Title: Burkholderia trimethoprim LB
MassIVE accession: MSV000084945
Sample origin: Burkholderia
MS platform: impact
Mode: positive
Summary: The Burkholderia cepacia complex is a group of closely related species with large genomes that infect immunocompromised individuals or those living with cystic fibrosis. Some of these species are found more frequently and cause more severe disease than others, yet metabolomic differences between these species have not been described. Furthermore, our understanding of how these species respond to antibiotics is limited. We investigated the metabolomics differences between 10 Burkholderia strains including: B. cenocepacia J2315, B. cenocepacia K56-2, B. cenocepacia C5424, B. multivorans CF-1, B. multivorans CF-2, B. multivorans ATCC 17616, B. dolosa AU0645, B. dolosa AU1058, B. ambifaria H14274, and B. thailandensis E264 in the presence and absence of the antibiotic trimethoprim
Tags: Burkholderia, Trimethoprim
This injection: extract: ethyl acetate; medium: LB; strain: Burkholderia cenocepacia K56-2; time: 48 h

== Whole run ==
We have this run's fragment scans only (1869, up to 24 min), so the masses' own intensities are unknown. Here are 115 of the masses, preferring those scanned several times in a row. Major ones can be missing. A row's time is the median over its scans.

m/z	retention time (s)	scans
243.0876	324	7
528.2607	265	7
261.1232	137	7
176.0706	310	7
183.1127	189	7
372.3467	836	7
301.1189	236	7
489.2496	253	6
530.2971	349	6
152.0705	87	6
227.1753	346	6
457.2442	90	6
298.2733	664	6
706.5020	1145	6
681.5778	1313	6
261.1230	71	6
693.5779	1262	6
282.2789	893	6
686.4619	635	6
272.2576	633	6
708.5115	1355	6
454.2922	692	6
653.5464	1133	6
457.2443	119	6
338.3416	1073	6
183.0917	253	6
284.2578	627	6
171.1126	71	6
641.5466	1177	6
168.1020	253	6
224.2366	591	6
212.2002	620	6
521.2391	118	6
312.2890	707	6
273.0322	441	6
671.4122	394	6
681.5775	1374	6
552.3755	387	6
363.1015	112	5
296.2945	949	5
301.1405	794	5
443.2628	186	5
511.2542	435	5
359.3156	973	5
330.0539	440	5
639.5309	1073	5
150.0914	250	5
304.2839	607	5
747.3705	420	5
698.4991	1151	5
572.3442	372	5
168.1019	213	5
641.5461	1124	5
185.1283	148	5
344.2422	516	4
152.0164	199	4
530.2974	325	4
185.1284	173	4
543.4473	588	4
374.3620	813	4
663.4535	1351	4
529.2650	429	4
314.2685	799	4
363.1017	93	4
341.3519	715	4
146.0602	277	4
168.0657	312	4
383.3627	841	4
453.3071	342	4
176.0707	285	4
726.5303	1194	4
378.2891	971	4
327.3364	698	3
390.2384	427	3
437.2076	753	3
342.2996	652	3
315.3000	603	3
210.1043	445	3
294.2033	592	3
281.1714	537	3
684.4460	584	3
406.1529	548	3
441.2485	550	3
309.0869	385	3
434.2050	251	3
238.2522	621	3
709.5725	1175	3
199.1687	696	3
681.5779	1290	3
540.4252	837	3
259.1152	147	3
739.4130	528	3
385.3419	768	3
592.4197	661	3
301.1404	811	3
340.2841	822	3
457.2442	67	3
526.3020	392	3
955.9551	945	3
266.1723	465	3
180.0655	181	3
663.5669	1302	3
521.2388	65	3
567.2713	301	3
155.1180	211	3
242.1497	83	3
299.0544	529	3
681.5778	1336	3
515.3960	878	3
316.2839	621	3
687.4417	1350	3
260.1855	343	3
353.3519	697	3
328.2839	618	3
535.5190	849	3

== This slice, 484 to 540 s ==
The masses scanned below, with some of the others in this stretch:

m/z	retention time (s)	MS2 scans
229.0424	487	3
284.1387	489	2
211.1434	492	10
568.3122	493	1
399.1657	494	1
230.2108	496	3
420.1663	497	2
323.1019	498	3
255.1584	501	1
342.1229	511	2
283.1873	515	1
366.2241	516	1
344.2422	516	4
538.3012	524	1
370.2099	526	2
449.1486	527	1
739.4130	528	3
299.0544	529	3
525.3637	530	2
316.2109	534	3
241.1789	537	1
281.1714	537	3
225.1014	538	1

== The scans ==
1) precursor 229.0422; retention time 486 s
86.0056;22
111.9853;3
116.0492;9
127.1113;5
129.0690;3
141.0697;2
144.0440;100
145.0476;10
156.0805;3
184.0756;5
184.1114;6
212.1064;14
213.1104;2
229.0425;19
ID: Ion C12H9N2OS+, likely [M+H]+ of C12H8N2OS; structure open. Likely class: Indoles and derivatives.
Assigned peaks:
86.0056 C3H4NS+ loss of C9H5NO
116.0492 C8H6N+ loss of C4H3NOS
144.0440 C9H6NO+ loss of C3H3NS
229.0425 precursor

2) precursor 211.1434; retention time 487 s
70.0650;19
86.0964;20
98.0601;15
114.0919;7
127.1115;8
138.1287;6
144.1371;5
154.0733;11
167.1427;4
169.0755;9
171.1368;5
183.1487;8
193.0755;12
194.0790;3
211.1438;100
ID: C11H18N2O2, [M+H]+: Cyclo(proline-leucine) or an isomer (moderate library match). CC(C)CC1NC(=O)C2CCCN2C1=O. Belongs to Carboxylic acids and derivatives.
Assigned peaks:
70.0650 C4H8N+ loss of C7H11NO2
86.0964 C5H12N+ loss of C6H7NO2
98.0601 C5H8NO+ loss of C6H11NO
114.0919 C6H12NO+ loss of C5H7NO
154.0733 C7H10N2O2+•
183.1487 C10H19N2O+ loss of CO
211.1438 precursor

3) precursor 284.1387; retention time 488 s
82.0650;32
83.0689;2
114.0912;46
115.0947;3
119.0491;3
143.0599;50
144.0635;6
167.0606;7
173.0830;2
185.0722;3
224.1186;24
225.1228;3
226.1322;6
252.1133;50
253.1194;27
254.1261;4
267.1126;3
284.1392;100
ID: Ion formula probably C16H18N3O2+.
Assigned peaks:
82.0650 C5H8N+
114.0912 C6H12NO+ loss of C10H6N2O
119.0491 C8H7O+ loss of C8H11N3O
143.0599 C9H7N2+ loss of C7H11NO2
167.0606 C11H7N2+ loss of C5H11NO2
224.1186 C14H14N3+ loss of C2H4O2
226.1322 C14H16N3+ loss of C2H2O2
252.1133 C15H14N3O+ loss of CH4O
253.1194 C15H15N3O+•
267.1126 C16H15N2O2+ loss of NH3
284.1392 precursor

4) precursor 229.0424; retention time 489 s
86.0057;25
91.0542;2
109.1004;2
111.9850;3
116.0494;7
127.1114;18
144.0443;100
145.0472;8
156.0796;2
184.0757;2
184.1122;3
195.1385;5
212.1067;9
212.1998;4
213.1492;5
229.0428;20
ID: Ion C12H9N2OS+, likely [M+H]+ of C12H8N2OS; structure open. This scan alone may not settle the call.
Assigned peaks:
86.0057 C3H4NS+ loss of C9H5NO
116.0494 C8H6N+ loss of C4H3NOS
144.0443 C9H6NO+ loss of C3H3NS
229.0428 precursor
Candidates for C12H8N2OS [M+H]+, with the chance of each:
Indothiazinone, O=C(c1nccs1)c1c[nH]c2ccccc12, p=27%
not listed, p=73%

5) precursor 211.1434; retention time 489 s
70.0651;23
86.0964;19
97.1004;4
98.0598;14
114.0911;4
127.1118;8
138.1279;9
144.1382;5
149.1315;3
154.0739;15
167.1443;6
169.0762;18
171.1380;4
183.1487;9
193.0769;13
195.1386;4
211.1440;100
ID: [M+H]+ of C11H18N2O2; a weak lead is Cyclo(proline-leucine), CC(C)CC1NC(=O)C2CCCN2C1=O or something close to it. Likely class: Carboxylic acids and derivatives.
Assigned peaks:
70.0651 C4H8N+ loss of C7H11NO2
86.0964 C5H12N+ loss of C6H7NO2
97.1004 C7H13+ loss of C4H6N2O2
98.0598 C5H8NO+ loss of C6H11NO
114.0911 C6H12NO+ loss of C5H7NO
127.1118 C8H15O+ loss of C3H4N2O
138.1279 C9H16N+ loss of C2H3NO2
144.1382 C8H18NO+ loss of C3HNO
154.0739 C7H10N2O2+•
171.1380 C10H19O2+ loss of CN2
183.1487 C10H19N2O+ loss of CO
211.1440 precursor
Candidates for C11H18N2O2 [M+H]+, with the chance of each:
Cyclo(proline-leucine), CC(C)CC1NC(=O)C2CCCN2C1=O, p=45%
CC(C)CC1C(=O)NC2CCCN2C1=O, p=3%
CCCCC1NC(=O)C2CCCN2C1=O, p=3%
not listed, p=49%

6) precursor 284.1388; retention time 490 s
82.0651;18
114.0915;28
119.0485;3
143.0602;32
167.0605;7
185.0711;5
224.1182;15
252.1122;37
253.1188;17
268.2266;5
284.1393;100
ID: Ion formula probably C16H18N3O2+.
Assigned peaks:
82.0651 C5H8N+
114.0915 C6H12NO+ loss of C10H6N2O
119.0485 C8H7O+ loss of C8H11N3O
143.0602 C9H7N2+ loss of C7H11NO2
167.0605 C11H7N2+ loss of C5H11NO2
185.0711 C11H9N2O+ loss of C5H9NO
224.1182 C14H14N3+ loss of C2H4O2
252.1122 C15H14N3O+ loss of CH4O
284.1393 precursor

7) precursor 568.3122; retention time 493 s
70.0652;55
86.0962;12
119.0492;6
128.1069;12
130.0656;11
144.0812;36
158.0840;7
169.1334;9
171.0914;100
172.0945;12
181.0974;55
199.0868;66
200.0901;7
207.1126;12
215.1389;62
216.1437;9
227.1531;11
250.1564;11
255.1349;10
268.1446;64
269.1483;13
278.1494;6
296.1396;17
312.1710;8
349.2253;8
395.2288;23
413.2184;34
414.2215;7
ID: By mass alone: 171.0914 C11H11N2+, 144.0812 C10H10N+, 130.0656 C9H8N+, 86.0962 C5H12N+, 70.0652 C4H8N+. Commonly read as 70.0652 (proline immonium), though other structures fit.

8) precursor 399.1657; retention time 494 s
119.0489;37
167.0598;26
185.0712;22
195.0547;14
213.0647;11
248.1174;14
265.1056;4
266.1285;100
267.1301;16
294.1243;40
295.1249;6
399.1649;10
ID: Ion C20H23N4O5+, likely [M+H]+ of C20H22N4O5; structure open.
Assigned peaks:
119.0489 C8H7O+
167.0598 C11H7N2+
185.0712 C11H9N2O+
195.0547 C12H7N2O+
213.0647 C12H9N2O2+ loss of C8H14N2O3
248.1174 C16H14N3+ loss of C4H9NO5
266.1285 C16H16N3O+ loss of C4H7NO4
294.1243 C17H16N3O2+ loss of C3H7NO3
399.1649 precursor
Candidates for C20H22N4O5 [M+H]+, with the chance of each:
CC(C)C(NC(=O)c1cc2c(cn1)[nH]c1ccccc12)C(=O)NC(CO)C(=O)O (in silico), p=20%
not listed, p=80%

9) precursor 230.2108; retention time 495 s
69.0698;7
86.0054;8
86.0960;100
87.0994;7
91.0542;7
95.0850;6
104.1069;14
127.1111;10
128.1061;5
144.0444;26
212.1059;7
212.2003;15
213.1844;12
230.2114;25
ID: Ion C13H28NO2+, likely [M+H]+ of C13H27NO2; structure open. Likely class: Fatty Acyls.
Assigned peaks:
69.0698 C5H9+ loss of C8H19NO2
86.0960 C5H12N+ loss of C8H16O2
91.0542 C7H7+
95.0850 C7H11+
104.1069 C5H14NO+ loss of C8H14O
127.1111 C8H15O+ loss of C5H13NO
128.1061 C7H14NO+ loss of C6H14O
212.2003 C13H26NO+ loss of H2O
213.1844 C13H25O2+ loss of NH3
230.2114 precursor
Candidates for C13H27NO2 [M+H]+, with the chance of each:
N-(4-hydroxypentyl)octanamide, CCCCCCCC(=O)NCCCC(C)O, p=8%
N-(2-hydroxy-3-methylbutyl)octanamide, CCCCCCCC(=O)NCC(O)C(C)C, p=4%
not listed, p=88%

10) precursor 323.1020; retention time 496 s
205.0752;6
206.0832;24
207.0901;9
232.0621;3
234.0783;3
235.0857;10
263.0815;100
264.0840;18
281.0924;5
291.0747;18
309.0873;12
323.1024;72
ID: [M+H]+ of C18H14N2O4; a weak lead is COC(=O)c1cc2c([nH]c3ccccc32)c(-c2ccc(CO)o2)n1 or something close to it.
Assigned peaks:
205.0752 C14H9N2+ loss of C4H6O4
206.0832 C14H10N2+•
235.0857 C15H11N2O+ loss of C3H4O3
263.0815 C16H11N2O2+ loss of C2H4O2
281.0924 C16H13N2O3+ loss of C2H2O
291.0747 C17H11N2O3+ loss of CH4O
309.0873 C17H13N2O4+ loss of CH2
323.1024 precursor
Candidates for C18H14N2O4 [M+H]+, with the chance of each:
COC(=O)c1cc2c([nH]c3ccccc32)c(-c2ccc(CO)o2)n1, p=37%
not listed, p=63%

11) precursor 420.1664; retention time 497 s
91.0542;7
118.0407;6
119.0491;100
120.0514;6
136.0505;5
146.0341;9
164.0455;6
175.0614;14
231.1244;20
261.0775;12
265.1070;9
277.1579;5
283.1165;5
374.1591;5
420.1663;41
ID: Ion C22H22N5O4+, likely [M+H]+ of C22H21N5O4; structure open. This scan alone may not settle the call.
Assigned peaks:
91.0542 C7H7+
118.0407 C6H4N3+
119.0491 C8H7O+
136.0505 C6H6N3O+
146.0341 C7H4N3O+
164.0455 C7H6N3O2+
175.0614 C8H7N4O+
231.1244 C12H15N4O+ loss of C10H7NO3
261.0775 C15H9N4O+ loss of C7H13NO3
265.1070 C15H13N4O+ loss of C7H9NO3
374.1591 C21H20N5O2+ loss of CH2O2
420.1663 precursor

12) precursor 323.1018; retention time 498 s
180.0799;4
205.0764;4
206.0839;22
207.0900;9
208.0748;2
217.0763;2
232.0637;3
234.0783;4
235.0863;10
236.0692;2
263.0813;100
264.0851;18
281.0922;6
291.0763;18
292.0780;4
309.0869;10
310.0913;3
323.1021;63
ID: [M+H]+ of C18H14N2O4; a weak lead is COC(=O)c1cc2c([nH]c3ccccc32)c(-c2ccc(CO)o2)n1 or something close to it.
Assigned peaks:
205.0764 C14H9N2+ loss of C4H6O4
206.0839 C14H10N2+•
235.0863 C15H11N2O+ loss of C3H4O3
263.0813 C16H11N2O2+ loss of C2H4O2
281.0922 C16H13N2O3+ loss of C2H2O
291.0763 C17H11N2O3+ loss of CH4O
309.0869 C17H13N2O4+ loss of CH2
323.1021 precursor
Candidates for C18H14N2O4 [M+H]+, with the chance of each:
COC(=O)c1cc2c([nH]c3ccccc32)c(-c2ccc(CO)o2)n1, p=37%
not listed, p=63%

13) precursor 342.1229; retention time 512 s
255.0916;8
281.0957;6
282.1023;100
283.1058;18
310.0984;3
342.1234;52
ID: [M+H]+ of C21H15N3O2; a weak lead is COC(=O)c1cc2c([nH]c3ccccc32)c(-c2c[nH]c3ccccc23)n1 or something close to it.
Assigned peaks:
255.0916 C18H11N2+ loss of C3H5NO2
282.1023 C19H12N3+ loss of C2H4O2
342.1234 precursor
Candidates for C21H15N3O2 [M+H]+, with the chance of each:
COC(=O)c1cc2c([nH]c3ccccc32)c(-c2c[nH]c3ccccc23)n1, p=42%
COC(=O)c1cc2c([nH]c3ccccc32)c(-c2cc3ccccc3[nH]2)n1, p=17%
not listed, p=41%

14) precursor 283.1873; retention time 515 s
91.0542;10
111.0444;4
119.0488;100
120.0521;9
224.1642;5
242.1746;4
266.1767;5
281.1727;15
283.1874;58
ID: Unknown.

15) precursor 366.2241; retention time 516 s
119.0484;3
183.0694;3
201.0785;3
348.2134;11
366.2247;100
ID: Ion formula C18H33NNaO5+; adduct and structure open. This ion alone may not settle the call.
Assigned peaks:
119.0484 C8H7O+
348.2134 C18H31NNaO4+ loss of H2O
366.2247 precursor

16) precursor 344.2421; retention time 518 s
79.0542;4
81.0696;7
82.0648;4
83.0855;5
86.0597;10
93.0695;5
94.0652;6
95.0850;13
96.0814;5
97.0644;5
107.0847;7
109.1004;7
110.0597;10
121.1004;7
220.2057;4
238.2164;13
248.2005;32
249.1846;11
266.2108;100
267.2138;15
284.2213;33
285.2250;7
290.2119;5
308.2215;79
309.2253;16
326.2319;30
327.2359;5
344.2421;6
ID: Ion formula C18H34NO5+; adduct and structure open.
Assigned peaks:
79.0542 C6H7+
81.0696 C6H9+
82.0648 C5H8N+
83.0855 C6H11+
86.0597 C4H8NO+
93.0695 C7H9+
94.0652 C6H8N+
95.0850 C7H11+
96.0814 C6H10N+
97.0644 C6H9O+
107.0847 C8H11+
109.1004 C8H13+
110.0597 C6H8NO+
121.1004 C9H13+
220.2057 C15H26N+ loss of C3H8O5
238.2164 C15H28NO+ loss of C3H6O4
248.2005 C16H26NO+
249.1846 C16H25O2+
266.2108 C16H28NO2+ loss of C2H6O3
284.2213 C16H30NO3+ loss of C2H4O2
290.2119 C18H28NO2+ loss of 3 H2O
308.2215 C18H30NO3+ loss of 2 H2O
326.2319 C18H32NO4+ loss of H2O
344.2421 precursor

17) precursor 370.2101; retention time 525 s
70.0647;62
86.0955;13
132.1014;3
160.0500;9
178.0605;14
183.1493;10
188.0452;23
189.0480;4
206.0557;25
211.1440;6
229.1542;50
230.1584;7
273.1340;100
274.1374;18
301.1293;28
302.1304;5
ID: By mass alone: 86.0955 C5H12N+, 70.0647 C4H8N+. Commonly read as 70.0647 (proline immonium), though other structures fit. Tentative formulas, best first: C21H28N3O3+ 0.08.

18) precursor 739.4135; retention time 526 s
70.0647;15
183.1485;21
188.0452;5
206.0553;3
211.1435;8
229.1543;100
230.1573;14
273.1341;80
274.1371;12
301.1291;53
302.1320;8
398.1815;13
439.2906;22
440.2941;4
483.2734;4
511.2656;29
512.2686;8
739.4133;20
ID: Ion C37H55N8O8+, likely [M+H]+ of C37H54N8O8; structure open. Likely class: Carboxylic acids and derivatives.
Assigned peaks:
70.0647 C4H8N+
183.1485 C10H19N2O+
188.0452 C9H6N3O2+
211.1435 C11H19N2O2+
229.1543 C11H21N2O3+
739.4133 precursor

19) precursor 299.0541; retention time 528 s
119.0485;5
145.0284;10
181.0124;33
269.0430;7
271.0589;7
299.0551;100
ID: Ion C16H11O6+, likely [M+H]+ of C16H10O6; structure open. This scan alone may not settle the call.
Assigned peaks:
119.0485 C8H7O+ loss of C8H4O5
145.0284 C9H5O2+ loss of C7H6O4
181.0124 C8H5O5+ loss of C8H6O
269.0430 C15H9O5+ loss of CH2O
271.0589 C15H11O5+ loss of CO
299.0551 precursor
Candidates for C16H10O6 [M+H]+, with the chance of each:
Irisone B, O=c1c(-c2ccccc2O)coc2cc3c(c(O)c12)OCO3, p=25%
Irilone, O=c1c(-c2ccc(O)cc2)coc2cc3c(c(O)c12)OCO3, p=9%
O=c1cc(-c2ccccc2O)oc2cc3c(c(O)c12)OCO3 (in silico), p=5%
not listed, p=61%

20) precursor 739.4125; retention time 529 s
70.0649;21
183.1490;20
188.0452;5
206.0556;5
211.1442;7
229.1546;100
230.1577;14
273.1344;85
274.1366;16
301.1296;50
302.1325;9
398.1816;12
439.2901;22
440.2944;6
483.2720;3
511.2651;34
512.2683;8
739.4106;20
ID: Ion C37H55N8O8+, likely [M+H]+ of C37H54N8O8; structure open. Likely class: Carboxylic acids and derivatives.
Assigned peaks:
70.0649 C4H8N+
183.1490 C10H19N2O+
188.0452 C9H6N3O2+
206.0556 C9H8N3O3+
211.1442 C11H19N2O2+
229.1546 C11H21N2O3+
739.4106 precursor

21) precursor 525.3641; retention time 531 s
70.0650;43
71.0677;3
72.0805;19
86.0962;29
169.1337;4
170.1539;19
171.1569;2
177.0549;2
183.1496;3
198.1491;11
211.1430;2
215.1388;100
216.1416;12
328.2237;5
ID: Ion C27H49N4O6+, likely [M+H]+ of C27H48N4O6; structure open.
Assigned peaks:
70.0650 C4H8N+
72.0805 C4H10N+
86.0962 C5H12N+
170.1539 C10H20NO+
198.1491 C11H20NO2+
215.1388 C10H19N2O3+
328.2237 C16H30N3O4+ loss of C11H19NO2

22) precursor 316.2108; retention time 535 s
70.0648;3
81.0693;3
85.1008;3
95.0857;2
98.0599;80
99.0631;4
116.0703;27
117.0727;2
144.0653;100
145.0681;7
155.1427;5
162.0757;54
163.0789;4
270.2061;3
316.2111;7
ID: Level 2: aminoadipic-acid-C10:0 | C16H29NO5 | [M+H]+ | CCCCCCCCCC(=O)NC(CCCC(=O)O)C(=O)O.
Assigned peaks:
81.0693 C6H9+
85.1008 C6H13+
95.0857 C7H11+
98.0599 C5H8NO+
116.0703 C5H10NO2+
144.0653 C6H10NO3+ loss of C10H20O2
155.1427 C10H19O+ loss of C6H11NO4
162.0757 C6H12NO4+ loss of C10H18O
270.2061 C15H28NO3+ loss of CH2O2
316.2111 precursor

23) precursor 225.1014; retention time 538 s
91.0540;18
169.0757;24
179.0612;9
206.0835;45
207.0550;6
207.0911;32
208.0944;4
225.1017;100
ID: Ion formula C14H13N2O+; adduct and structure open.
Assigned peaks:
91.0540 C7H7+ loss of C7H6N2O
169.0757 C11H9N2+ loss of C3H4O
179.0612 C12H7N2+ loss of C2H6O
206.0835 C14H10N2+•
207.0911 C14H11N2+ loss of H2O
225.1017 precursor

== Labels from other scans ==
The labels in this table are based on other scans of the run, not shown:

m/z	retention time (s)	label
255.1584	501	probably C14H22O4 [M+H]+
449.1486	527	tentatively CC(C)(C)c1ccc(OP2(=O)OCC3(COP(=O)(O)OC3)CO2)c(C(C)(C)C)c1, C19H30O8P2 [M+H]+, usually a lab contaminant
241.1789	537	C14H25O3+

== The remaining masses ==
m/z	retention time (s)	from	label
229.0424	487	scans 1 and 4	probably C12H8N2OS [M+H]+
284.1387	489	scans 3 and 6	tentatively C16H18N3O2+
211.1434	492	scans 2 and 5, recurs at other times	tentatively Cyclo(proline-leucine) or an isomer, C11H18N2O2 [M+H]+ (perhaps background, or a peak's tail)
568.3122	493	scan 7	unlabelled
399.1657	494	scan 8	probably C20H22N4O5 [M+H]+
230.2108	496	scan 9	probably C13H27NO2 [M+H]+
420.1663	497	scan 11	probably C22H21N5O4 [M+H]+
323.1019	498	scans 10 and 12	tentatively COC(=O)c1cc2c([nH]c3ccccc32)c(-c2ccc(CO)o2)n1 or an isomer, C18H14N2O4 [M+H]+
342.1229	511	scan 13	tentatively COC(=O)c1cc2c([nH]c3ccccc32)c(-c2c[nH]c3ccccc23)n1 or an isomer, C21H15N3O2 [M+H]+
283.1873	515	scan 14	unlabelled
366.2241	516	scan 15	probably C18H33NNaO5+
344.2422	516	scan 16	C18H34NO5+
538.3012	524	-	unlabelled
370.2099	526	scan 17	unlabelled
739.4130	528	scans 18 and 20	probably C37H54N8O8 [M+H]+
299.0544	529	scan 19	probably C16H10O6 [M+H]+
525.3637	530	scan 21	probably C27H48N4O6 [M+H]+
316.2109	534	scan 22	putatively aminoadipic-acid-C10:0, C16H29NO5 [M+H]+
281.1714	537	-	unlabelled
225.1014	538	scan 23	C14H13N2O+